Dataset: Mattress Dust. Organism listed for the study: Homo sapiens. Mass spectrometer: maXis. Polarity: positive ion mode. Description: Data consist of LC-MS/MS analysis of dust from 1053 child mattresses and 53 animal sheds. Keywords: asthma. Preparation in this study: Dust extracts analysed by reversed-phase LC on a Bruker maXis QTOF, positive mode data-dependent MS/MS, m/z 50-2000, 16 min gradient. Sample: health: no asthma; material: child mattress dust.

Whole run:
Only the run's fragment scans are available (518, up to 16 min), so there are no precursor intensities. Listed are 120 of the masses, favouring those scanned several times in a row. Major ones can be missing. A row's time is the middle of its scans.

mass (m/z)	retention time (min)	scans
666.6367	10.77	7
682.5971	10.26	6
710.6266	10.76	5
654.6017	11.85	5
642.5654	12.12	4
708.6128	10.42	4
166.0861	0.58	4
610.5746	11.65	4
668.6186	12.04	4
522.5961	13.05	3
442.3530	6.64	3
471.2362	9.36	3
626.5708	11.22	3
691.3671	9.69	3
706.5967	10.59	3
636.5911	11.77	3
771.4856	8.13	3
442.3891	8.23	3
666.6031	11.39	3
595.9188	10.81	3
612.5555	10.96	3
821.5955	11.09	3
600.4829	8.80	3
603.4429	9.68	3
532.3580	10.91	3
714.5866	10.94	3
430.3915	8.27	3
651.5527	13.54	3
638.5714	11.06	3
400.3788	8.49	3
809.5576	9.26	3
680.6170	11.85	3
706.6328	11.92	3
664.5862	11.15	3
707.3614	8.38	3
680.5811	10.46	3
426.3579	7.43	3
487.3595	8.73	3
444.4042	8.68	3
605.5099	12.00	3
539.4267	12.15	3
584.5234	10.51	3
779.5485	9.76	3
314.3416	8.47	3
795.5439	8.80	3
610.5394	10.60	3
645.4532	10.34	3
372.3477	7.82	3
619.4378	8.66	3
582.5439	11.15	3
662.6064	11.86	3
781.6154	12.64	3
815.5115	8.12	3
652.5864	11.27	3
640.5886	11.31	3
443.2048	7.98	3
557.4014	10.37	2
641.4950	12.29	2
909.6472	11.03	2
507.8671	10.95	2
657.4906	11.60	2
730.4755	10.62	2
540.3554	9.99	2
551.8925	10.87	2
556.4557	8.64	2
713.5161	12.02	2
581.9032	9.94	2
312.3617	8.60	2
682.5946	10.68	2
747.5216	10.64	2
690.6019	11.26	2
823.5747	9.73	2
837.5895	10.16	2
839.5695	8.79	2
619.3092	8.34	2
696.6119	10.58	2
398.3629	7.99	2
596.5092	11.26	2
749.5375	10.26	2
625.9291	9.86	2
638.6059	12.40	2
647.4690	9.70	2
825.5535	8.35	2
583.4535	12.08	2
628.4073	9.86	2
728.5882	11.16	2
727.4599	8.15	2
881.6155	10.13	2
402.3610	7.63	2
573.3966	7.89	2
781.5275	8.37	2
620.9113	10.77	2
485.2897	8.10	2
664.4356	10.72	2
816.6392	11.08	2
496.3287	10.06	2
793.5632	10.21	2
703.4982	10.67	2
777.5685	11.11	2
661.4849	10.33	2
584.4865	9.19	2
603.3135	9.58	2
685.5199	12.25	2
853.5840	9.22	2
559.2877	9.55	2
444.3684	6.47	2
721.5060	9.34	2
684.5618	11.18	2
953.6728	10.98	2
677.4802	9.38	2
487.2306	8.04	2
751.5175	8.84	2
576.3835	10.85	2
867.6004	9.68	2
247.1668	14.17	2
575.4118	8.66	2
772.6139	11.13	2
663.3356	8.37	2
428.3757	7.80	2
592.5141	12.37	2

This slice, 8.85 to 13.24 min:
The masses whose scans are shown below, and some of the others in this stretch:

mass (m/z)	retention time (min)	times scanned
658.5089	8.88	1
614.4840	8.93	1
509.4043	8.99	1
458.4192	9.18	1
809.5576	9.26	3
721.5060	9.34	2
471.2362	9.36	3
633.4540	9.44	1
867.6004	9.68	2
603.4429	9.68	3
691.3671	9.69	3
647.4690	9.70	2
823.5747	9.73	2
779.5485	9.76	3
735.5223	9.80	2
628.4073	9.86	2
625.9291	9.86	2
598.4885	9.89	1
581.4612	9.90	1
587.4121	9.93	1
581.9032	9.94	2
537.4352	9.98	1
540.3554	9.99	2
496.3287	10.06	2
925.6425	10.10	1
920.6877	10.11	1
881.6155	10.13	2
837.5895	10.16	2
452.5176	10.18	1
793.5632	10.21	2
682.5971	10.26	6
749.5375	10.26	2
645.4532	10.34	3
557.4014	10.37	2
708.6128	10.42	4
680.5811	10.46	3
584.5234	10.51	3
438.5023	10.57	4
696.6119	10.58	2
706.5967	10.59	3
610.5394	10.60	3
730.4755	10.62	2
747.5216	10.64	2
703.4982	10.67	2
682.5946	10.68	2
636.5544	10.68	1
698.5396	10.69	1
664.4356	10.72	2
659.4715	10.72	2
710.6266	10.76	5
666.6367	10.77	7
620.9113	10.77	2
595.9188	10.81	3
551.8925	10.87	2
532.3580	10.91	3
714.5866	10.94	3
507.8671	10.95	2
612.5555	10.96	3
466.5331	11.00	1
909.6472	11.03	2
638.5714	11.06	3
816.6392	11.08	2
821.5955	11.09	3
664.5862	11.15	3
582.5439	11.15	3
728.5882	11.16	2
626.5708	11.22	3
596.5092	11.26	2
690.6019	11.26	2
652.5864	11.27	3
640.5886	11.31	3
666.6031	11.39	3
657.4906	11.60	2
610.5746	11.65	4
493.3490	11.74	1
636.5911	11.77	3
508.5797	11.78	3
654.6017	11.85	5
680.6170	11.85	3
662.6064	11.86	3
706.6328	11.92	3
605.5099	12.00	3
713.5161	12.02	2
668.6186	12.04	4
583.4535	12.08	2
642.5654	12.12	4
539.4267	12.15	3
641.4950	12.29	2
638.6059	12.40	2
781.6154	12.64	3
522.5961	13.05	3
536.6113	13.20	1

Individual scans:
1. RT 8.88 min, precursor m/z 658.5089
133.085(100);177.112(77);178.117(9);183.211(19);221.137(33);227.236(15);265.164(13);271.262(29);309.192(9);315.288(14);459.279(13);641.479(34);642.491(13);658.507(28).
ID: Tentatively C13-Alcohol-10-ethoxylate, CCCCCCCCCCCCCOCCOCCOCCOCCOCCOCCOCCOCCOCCOCCO or a related isomer (C33H68O11, [M+NH4]+). Confidence 0.52. Likely class: Organooxygen compounds.
Possible structures for C33H68O11 [M+NH4]+ (probability): 41% C13-Alcohol-10-ethoxylate, CCCCCCCCCCCCCOCCOCCOCCOCCOCCOCCOCCOCCOCCOCCO; 4% CC(C)CCCCCCCCCCOCCOCCOCCOCCOCCOCCOCCOCCOCCOCCO; 55% not listed
Fragment ions: 133.085 C6H13O3+; 177.112 C8H17O4+; 183.211 C13H27+; 221.137 C10H21O5+; 227.236 C15H31O+; 265.164 C12H25O6+; 271.262 C17H35O2+; 309.192 C14H29O7+; 315.288 C19H39O3+; 459.279 C20H43O11+; 641.479 C33H69O11+ (loss of NH3); 658.507 precursor

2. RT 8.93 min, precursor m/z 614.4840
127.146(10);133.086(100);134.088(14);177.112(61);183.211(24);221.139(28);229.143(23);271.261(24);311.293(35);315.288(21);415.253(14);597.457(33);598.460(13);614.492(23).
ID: Tentatively CCCCCCCCCCCCCOCCOCCOCCOCCOCCOCCOCCOCCOCCO or a related isomer (C31H64O10, [M+NH4]+). Confidence 0.51.
Possible structures for C31H64O10 [M+NH4]+ (probability): 37% CCCCCCCCCCCCCOCCOCCOCCOCCOCCOCCOCCOCCOCCO; 6% CC(C)CCCCCCCCCCOCCOCCOCCOCCOCCOCCOCCOCCOCCO; 4% CCCCCCCCCCC(C)COCCOCCOCCOCCOCCOCCOCCOCCOCCO; 53% not listed
Fragment ions: 133.086 C6H13O3+; 177.112 C8H17O4+; 183.211 C13H27+; 221.139 C10H21O5+; 229.143 C12H21O4+; 271.261 C17H35O2+; 311.293 C20H39O2+; 315.288 C19H39O3+; 415.253 C18H39O10+; 597.457 C31H65O10+ (loss of NH3)

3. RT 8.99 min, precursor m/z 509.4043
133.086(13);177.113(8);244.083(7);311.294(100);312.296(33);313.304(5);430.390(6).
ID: Ion formula probably C27H57O8+. This ion alone may not settle the call. Some main peaks are unassigned, so the spectrum may be mixed.

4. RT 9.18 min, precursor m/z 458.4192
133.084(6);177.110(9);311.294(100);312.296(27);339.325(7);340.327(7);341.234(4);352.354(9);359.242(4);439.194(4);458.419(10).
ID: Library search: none. Candidate ion formulas, none certain: C27H56NO4+, score 0.63. If C27H56NO4+: assigned ions: 352.354 C23H46NO+, 339.325 C22H43O2+, 311.294 C20H39O2+.

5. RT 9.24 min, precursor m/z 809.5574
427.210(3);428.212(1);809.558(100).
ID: Ion formula C40H82NaO14+; adduct and structure open. This ion alone may not settle the call.

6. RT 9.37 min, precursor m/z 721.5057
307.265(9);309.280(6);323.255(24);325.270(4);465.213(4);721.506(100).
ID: Ion formula probably C36H74NaO12+. This ion alone may not settle the call. Confidence 0.72.
Fragment ions: 307.265 C20H35O2+; 309.280 C20H37O2+; 721.506 precursor

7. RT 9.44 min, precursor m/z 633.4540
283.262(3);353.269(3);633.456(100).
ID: Ion C32H66NaO10+, likely [M+Na]+ of C32H66O10; structure open. Confidence 0.89. Likely class: Organooxygen compounds. This ion alone may not settle the call.
Fragment ions: 283.262 C18H35O2+; 353.269 C19H38NaO4+; 633.456 precursor

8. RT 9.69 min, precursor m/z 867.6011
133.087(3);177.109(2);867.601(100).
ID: Tentatively CCCCCCCCCCCCCCCOCCOCCOCCOCCOCCOCCOCCOCCOCCOCCOCCOCCOCCOCCO or a related isomer (C43H88O15, [M+Na]+). This scan alone may not settle the call. Confidence 0.52.
Fragment ions: 133.087 C6H13O3+; 867.601 precursor

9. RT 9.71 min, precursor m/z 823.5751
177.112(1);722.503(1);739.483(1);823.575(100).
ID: Ion C41H84NaO14+, likely [M+Na]+ of C41H84O14; structure open. Confidence 0.82. Likely class: Organooxygen compounds. This ion alone may not settle the call.
Fragment ions: 177.112 C8H17O4+; 739.483 C35H72NaO14+ (loss of C6H12); 823.575 precursor

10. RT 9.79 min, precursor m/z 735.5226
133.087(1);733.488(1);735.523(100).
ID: Ion C37H76NaO12+, likely [M+Na]+ of C37H76O12; structure open. Confidence 0.91. Likely class: Organooxygen compounds. This ion alone may not settle the call.
Fragment ions: 133.087 C6H13O3+; 735.523 precursor

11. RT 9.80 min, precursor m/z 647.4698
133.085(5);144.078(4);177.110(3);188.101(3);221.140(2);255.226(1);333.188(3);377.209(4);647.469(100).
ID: Ion C33H68NaO10+, likely [M+Na]+ of C33H68O10; structure open. Confidence 0.75.
Possible structures for C33H68O10 [M+Na]+ (probability): 39% CCCCCCCCCCCCCCCOCCOCCOCCOCCOCCOCCOCCOCCOCCO; 12% CCCCCCCCCCCCCOCCOCCOCCOCCOCCOCCOCCOCCOCCOCC; 5% CCCCCCCCCCCCOCC(C)OCC(C)OCC(C)OCCOCCOCCOCCOCCOCCO; 44% not listed
Fragment ions: 133.085 C6H13O3+; 177.110 C8H17O4+; 221.140 C10H21O5+; 647.469 precursor

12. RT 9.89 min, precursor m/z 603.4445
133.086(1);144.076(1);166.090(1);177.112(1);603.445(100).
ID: Ion C31H64NaO9+, likely [M+Na]+ of C31H64O9; structure open. This scan alone may not settle the call. Confidence 0.73.
Possible structures for C31H64O9 [M+Na]+ (probability): 20% CCCCCCCCCCCCCCCOCCOCCOCCOCCOCCOCCOCCOCCO; 12% CCCCCCCCCCCCCOCCOCCOCCOCCOCCOCCOCCOCCOCC; 3% CCCCCCCCCCCCOCC(C)OCC(C)OCC(C)OCCOCCOCCOCCOCCO; 65% not listed

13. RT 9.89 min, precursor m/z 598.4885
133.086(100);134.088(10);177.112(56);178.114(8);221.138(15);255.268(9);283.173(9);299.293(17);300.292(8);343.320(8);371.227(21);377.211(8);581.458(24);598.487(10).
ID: Tentatively CCCCCCCCCCCCCCCOCCOCCOCCOCCOCCOCCOCCOCCO or a related isomer (C31H64O9, [M+NH4]+). Confidence 0.51.
Possible structures for C31H64O9 [M+NH4]+ (probability): 41% CCCCCCCCCCCCCCCOCCOCCOCCOCCOCCOCCOCCOCCO; 59% not listed
Fragment ions: 255.268 C17H35O+; 283.173 C12H27O7+; 299.293 C19H39O2+; 300.292 C18H38NO2+; 371.227 C16H35O9+; 581.458 C31H65O9+ (loss of NH3); 598.487 precursor

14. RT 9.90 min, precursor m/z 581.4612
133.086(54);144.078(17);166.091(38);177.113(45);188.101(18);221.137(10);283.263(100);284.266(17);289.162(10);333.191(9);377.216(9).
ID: Appears at about the same time as scan 13, and together they fit one molecule, C31H64O9, as [M+NH4]+ there and [M+H]+ here. The ion is then C31H65O9+.
Possible structures for C31H64O9 [M+H]+ (probability): 49% CCCCCCCCCCCCCCCOCCOCCOCCOCCOCCOCCOCCOCCO; 51% not listed
Fragment ions: 283.263 C18H35O2+

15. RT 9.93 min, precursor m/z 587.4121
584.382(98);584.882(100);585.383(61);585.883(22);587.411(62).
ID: Ion formula C30H60NaO9+; adduct and structure open. This ion alone may not settle the call. Some main peaks are unassigned, so the spectrum may be mixed.

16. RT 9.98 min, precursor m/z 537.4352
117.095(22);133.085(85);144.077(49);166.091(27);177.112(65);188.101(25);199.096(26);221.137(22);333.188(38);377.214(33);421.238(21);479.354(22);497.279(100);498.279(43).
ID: Ion formula probably C29H61O8+. This scan alone may not settle the call. Some main peaks are unassigned, so the spectrum may be mixed.

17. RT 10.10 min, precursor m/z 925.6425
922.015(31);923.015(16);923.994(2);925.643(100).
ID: Ion formula probably C46H94NaO16+. This ion alone may not settle the call.

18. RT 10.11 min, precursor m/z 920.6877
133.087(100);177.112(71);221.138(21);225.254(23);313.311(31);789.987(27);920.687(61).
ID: Ion C46H98NO16+, likely [M+NH4]+ of C46H94O16; structure open. This scan alone may not settle the call. Confidence 0.78.
Possible structures for C46H94O16 [M+NH4]+ (probability): 16% CCCCCCCCCCCCCCCCOCCOCCOCCOCCOCCOCCOCCOCCOCCOCCOCCOCCOCCOCCOCCO; 84% not listed
Fragment ions: 133.087 C6H13O3+; 177.112 C8H17O4+; 221.138 C10H21O5+; 313.311 C20H41O2+; 920.687 precursor

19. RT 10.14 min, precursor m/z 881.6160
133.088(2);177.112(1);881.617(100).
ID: Ion C44H90NaO15+, likely [M+Na]+ of C44H90O15; structure open. This ion alone may not settle the call. Confidence 0.82.
Fragment ions: 133.088 C6H13O3+; 177.112 C8H17O4+; 881.617 precursor

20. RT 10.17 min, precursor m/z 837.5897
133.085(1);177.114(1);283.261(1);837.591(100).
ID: Ion C42H86NaO14+, likely [M+Na]+ of C42H86O14; structure open. This ion alone may not settle the call. Confidence 0.75.
Fragment ions: 133.085 C6H13O3+; 177.114 C8H17O4+; 283.261 C18H35O2+; 837.591 precursor

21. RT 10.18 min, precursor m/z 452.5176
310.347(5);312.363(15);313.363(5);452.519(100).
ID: Ion C31H66N+, likely [M]+ of C31H66N; structure open. Confidence 0.79. Likely class: Organonitrogen compounds.
Possible structures for C31H66N [M]+ (probability): 48% tris-decyl(methyl)azanium, CCCCCCCCCC[N+](C)(CCCCCCCCCC)CCCCCCCCCC; 3% methyl-tris(8-methylnonyl)azanium, CC(C)CCCCCCC[N+](C)(CCCCCCCC(C)C)CCCCCCCC(C)C; 49% not listed
Fragment ions: 310.347 C21H44N+; 312.363 C21H46N+; 452.519 precursor

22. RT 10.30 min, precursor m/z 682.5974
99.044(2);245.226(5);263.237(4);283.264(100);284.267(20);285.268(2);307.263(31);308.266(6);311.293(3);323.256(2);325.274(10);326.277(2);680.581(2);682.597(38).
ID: Ion formula probably C41H80NO6+. Confidence 0.58.
Fragment ions: 245.226 C18H29+; 263.237 C18H31O+; 283.264 C18H35O2+; 307.263 C20H35O2+; 325.274 C20H37O3+; 682.597 precursor

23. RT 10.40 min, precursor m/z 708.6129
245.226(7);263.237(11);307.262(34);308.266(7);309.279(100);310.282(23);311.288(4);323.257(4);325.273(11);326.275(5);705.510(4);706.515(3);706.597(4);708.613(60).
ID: Ion formula probably C43H82NO6+. Confidence 0.56.
Fragment ions: 245.226 C18H29+; 263.237 C18H31O+; 307.262 C20H35O2+; 309.279 C20H37O2+; 325.273 C20H37O3+; 708.613 precursor

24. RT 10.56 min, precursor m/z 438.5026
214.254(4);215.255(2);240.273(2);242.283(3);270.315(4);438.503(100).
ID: Ion formula C30H64N+; adduct and structure open. Confidence 0.94. Likely class: Organonitrogen compounds.
Possible structures (probability): 37% dodecyl-hexadecyl-dimethylazanium, CCCCCCCCCCCCCCCC[N+](C)(C)CCCCCCCCCCCC as [M]+; 8% Dimethyl-ditetradecylammonium, CCCCCCCCCCCCCC[N+](C)(C)CCCCCCCCCCCCCC as [M]+; 3% 14-methyl-N-tetradecylpentadecan-1-amine, CCCCCCCCCCCCCCNCCCCCCCCCCCCCC(C)C as [M+H]+; 52% not listed
Fragment ions: 214.254 C14H32N+; 242.283 C16H36N+; 270.315 C18H40N+; 438.503 precursor

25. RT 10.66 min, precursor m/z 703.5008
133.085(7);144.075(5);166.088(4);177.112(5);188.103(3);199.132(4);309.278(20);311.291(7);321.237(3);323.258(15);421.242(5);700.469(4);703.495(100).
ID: Tentatively CCCCCCCCCCCCCCCCCC(=O)OCCOCCOCCOCCOCCOCCOCCOCCOCCO or a related isomer (C36H72O11, [M+Na]+). This ion alone may not settle the call. Confidence 0.60.
Fragment ions: 133.085 C6H13O3+; 177.112 C8H17O4+; 311.291 C20H39O2+; 321.237 C18H34NaO3+; 703.495 precursor

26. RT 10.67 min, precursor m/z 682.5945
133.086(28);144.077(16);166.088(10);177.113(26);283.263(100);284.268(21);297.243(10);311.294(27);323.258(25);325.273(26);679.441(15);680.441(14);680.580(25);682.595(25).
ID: Ion formula probably C41H80NO6+. Confidence 0.51.
Fragment ions: 166.088 C9H12NO2+; 283.263 C18H35O2+; 297.243 C18H33O3+; 311.294 C20H39O2+; 323.258 C20H35O3+; 325.273 C20H37O3+; 682.595 precursor

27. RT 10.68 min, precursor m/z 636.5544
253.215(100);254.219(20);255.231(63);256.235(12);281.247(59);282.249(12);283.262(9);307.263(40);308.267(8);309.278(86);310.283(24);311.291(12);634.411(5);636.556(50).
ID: Ion formula probably C39H74NO5+. Confidence 0.66.
Fragment ions: 253.215 C16H29O2+; 255.231 C16H31O2+; 281.247 C18H33O2+; 283.262 C18H35O2+; 307.263 C20H35O2+; 309.278 C20H37O2+; 311.291 C20H39O2+; 636.556 precursor

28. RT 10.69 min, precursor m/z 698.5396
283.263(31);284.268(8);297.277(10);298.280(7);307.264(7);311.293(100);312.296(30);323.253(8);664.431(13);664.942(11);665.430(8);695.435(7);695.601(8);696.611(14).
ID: Appears at about the same time as scan 25, and the two masses fit one molecule, C36H72O11, as [M+Na]+ there and [M+NH4]+ here. Likely CCCCCCCCCCCCCCCCCC(=O)OCCOCCOCCOCCOCCOCCOCCOCCOCCO or a close isomer (C36H72O11, [M+NH4]+). Confidence 0.70.
Fragment ions: 283.263 C18H35O2+; 297.277 C19H37O2+; 307.264 C20H35O2+; 311.293 C20H39O2+

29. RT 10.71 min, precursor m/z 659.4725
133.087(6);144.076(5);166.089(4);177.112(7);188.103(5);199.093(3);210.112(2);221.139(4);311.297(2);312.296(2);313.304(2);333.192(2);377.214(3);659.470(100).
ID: Tentatively CCCCCCCCCCCCCCCCCC(=O)OCCOCCOCCOCCOCCOCCOCCOCCO or a related isomer (C34H68O10, [M+Na]+). This ion alone may not settle the call. Confidence 0.54.
Fragment ions: 199.093 C8H16NaO4+; 311.297 C20H39O2+; 333.192 C16H29O7+; 659.470 precursor

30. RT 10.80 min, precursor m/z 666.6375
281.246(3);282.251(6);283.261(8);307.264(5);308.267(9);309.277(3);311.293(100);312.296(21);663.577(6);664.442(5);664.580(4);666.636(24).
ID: Ion formula probably C42H84NO4+. Confidence 0.64.
Fragment ions: 283.261 C18H35O2+; 307.264 C20H35O2+; 311.293 C20H39O2+; 666.636 precursor

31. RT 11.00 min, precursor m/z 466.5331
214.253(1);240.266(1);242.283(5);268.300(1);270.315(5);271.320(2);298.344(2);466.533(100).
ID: Ion formula C32H68N+; adduct and structure open. Confidence 0.99. Likely class: Organonitrogen compounds.
Fragment ions: 214.253 C14H32N+; 242.283 C16H36N+; 268.300 C18H38N+; 270.315 C18H40N+; 298.344 C20H44N+; 466.533 precursor

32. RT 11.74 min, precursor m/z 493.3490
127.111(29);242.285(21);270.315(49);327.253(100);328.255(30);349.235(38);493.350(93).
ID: Ion formula probably C27H50NaO6+.
Fragment ions: 127.111 C8H15O+; 349.235 C19H34NaO4+; 493.350 precursor

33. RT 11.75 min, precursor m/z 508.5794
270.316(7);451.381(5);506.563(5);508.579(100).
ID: Ion formula probably C35H74N+.

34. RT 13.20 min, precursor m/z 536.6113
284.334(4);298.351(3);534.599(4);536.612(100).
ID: Ion formula C37H78N+; adduct and structure open.

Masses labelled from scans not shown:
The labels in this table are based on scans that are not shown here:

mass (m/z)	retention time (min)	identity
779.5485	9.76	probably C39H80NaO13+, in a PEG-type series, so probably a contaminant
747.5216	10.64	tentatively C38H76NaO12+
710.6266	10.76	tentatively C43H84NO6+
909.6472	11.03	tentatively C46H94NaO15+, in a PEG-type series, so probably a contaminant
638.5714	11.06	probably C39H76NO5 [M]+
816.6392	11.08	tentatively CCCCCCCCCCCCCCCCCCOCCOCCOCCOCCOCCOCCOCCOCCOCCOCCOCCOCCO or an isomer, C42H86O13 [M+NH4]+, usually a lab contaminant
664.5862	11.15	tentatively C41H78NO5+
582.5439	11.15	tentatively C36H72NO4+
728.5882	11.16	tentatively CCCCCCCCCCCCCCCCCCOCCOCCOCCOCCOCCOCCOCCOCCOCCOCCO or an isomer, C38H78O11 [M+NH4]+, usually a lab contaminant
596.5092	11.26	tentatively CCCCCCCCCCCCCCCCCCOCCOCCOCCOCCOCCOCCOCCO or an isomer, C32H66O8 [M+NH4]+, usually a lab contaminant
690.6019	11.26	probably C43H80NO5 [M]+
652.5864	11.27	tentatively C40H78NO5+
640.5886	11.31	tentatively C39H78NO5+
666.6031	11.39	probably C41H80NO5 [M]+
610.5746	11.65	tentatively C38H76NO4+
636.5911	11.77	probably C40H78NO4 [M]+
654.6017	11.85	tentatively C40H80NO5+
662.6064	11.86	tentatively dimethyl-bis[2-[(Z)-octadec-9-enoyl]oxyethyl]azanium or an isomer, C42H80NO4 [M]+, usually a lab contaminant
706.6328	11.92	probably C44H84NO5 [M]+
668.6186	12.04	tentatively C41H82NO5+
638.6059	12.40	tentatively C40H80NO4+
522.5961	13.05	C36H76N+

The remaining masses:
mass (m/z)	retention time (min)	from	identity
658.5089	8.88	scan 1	tentatively C13-Alcohol-10-ethoxylate or an isomer, C33H68O11 [M+NH4]+, usually a lab contaminant
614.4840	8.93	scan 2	tentatively CCCCCCCCCCCCCOCCOCCOCCOCCOCCOCCOCCOCCOCCO or an isomer, C31H64O10 [M+NH4]+, usually a lab contaminant
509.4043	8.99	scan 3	tentatively C27H57O8+ (the spectrum may be mixed)
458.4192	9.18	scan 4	no label
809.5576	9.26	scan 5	probably C40H82NaO14+
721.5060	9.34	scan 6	tentatively C36H74NaO12+
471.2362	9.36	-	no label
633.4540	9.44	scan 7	probably C32H66O10 [M+Na]+
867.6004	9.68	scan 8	tentatively CCCCCCCCCCCCCCCOCCOCCOCCOCCOCCOCCOCCOCCOCCOCCOCCOCCOCCOCCO or an isomer, C43H88O15 [M+Na]+, usually a lab contaminant
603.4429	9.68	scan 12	probably C31H64O9 [M+Na]+, in a PEG-type series, so probably a contaminant
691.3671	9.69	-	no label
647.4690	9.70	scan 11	probably C33H68O10 [M+Na]+, in a PEG-type series, so probably a contaminant
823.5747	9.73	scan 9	probably C41H84O14 [M+Na]+, in a PEG-type series, so probably a contaminant
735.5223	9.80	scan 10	probably C37H76O12 [M+Na]+, in a PEG-type series, so probably a contaminant
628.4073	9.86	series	likely an ethoxylated polymer, in a series 44.026 Da apart in neutral mass
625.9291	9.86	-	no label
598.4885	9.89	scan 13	tentatively CCCCCCCCCCCCCCCOCCOCCOCCOCCOCCOCCOCCOCCO or an isomer, C31H64O9 [M+NH4]+, usually a lab contaminant
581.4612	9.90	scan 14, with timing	probably [M+H]+ of the molecule that gives 598.4885 (tentatively CCCCCCCCCCCCCCCOCCOCCOCCOCCOCCOCCOCCOCCO or an isomer), usually a lab contaminant
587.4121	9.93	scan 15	probably C30H60NaO9+ (the spectrum may be mixed)
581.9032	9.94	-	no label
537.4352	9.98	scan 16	tentatively C29H61O8+ (the spectrum may be mixed)
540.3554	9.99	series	likely an ethoxylated polymer, in a series 44.026 Da apart in neutral mass
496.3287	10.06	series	likely an ethoxylated polymer, in a series 44.026 Da apart in neutral mass
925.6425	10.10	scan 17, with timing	probably [M+Na]+ of the molecule that gives 920.6877 (C46H94O16)
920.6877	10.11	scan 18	probably C46H94O16 [M+NH4]+
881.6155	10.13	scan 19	probably C44H90O15 [M+Na]+
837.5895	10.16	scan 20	probably C42H86O14 [M+Na]+
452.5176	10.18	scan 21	probably C31H66N [M]+
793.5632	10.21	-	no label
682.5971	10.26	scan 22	tentatively C41H80NO6+
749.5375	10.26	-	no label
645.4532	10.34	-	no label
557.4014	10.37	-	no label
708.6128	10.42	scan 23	tentatively C43H82NO6+
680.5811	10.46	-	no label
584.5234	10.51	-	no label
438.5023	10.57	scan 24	C30H64N+
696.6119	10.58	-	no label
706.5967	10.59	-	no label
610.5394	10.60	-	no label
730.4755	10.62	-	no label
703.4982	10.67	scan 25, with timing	probably [M+Na]+ of the molecule that gives 698.5396 (C36H72O11), usually a lab contaminant
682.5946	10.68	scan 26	tentatively C41H80NO6+
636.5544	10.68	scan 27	tentatively C39H74NO5+
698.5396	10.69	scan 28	likely CCCCCCCCCCCCCCCCCC(=O)OCCOCCOCCOCCOCCOCCOCCOCCOCCO or an isomer, C36H72O11 [M+NH4]+, usually a lab contaminant
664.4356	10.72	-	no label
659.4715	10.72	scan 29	tentatively CCCCCCCCCCCCCCCCCC(=O)OCCOCCOCCOCCOCCOCCOCCOCCO or an isomer, C34H68O10 [M+Na]+, usually a lab contaminant
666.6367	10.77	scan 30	tentatively C42H84NO4+
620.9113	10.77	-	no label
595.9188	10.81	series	likely an ethoxylated polymer, in a series 44.026 Da apart in neutral mass
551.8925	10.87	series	likely an ethoxylated polymer, in a series 44.026 Da apart in neutral mass
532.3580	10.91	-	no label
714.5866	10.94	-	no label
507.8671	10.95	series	likely an ethoxylated polymer, in a series 44.026 Da apart in neutral mass
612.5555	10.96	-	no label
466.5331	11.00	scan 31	C32H68N+
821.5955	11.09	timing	probably [M+Na]+ of the molecule that gives 816.6392 (C42H86O13), usually a lab contaminant
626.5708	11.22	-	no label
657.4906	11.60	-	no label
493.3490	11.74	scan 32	tentatively C27H50NaO6+
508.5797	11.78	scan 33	tentatively C35H74N+
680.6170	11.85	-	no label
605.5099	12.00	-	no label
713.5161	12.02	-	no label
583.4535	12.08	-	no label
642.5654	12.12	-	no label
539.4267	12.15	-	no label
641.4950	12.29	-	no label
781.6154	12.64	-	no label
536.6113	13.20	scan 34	probably C37H78N+

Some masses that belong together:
- At 9.89 min, 2 masses probably come from one molecule, tentatively CCCCCCCCCCCCCCCOCCOCCOCCOCCOCCOCCOCCOCCO or an isomer (C31H64O9), usually a lab contaminant: 598.4885 [M+NH4]+ and 581.4612 [M+H]+.
- At 10.11 min, 2 masses probably come from one molecule, C46H94O16: 920.6877 [M+NH4]+ and 925.6425 [M+Na]+.
- At 10.69 min, 2 masses probably come from one molecule, likely CCCCCCCCCCCCCCCCCC(=O)OCCOCCOCCOCCOCCOCCOCCOCCOCCO or an isomer (C36H72O11), usually a lab contaminant: 698.5396 [M+NH4]+ and 703.4982 [M+Na]+.
- At 11.08 min, 2 masses probably come from one molecule, tentatively CCCCCCCCCCCCCCCCCCOCCOCCOCCOCCOCCOCCOCCOCCOCCOCCOCCOCCO or an isomer (C42H86O13), usually a lab contaminant: 816.6392 [M+NH4]+ and 821.5955 [M+Na]+.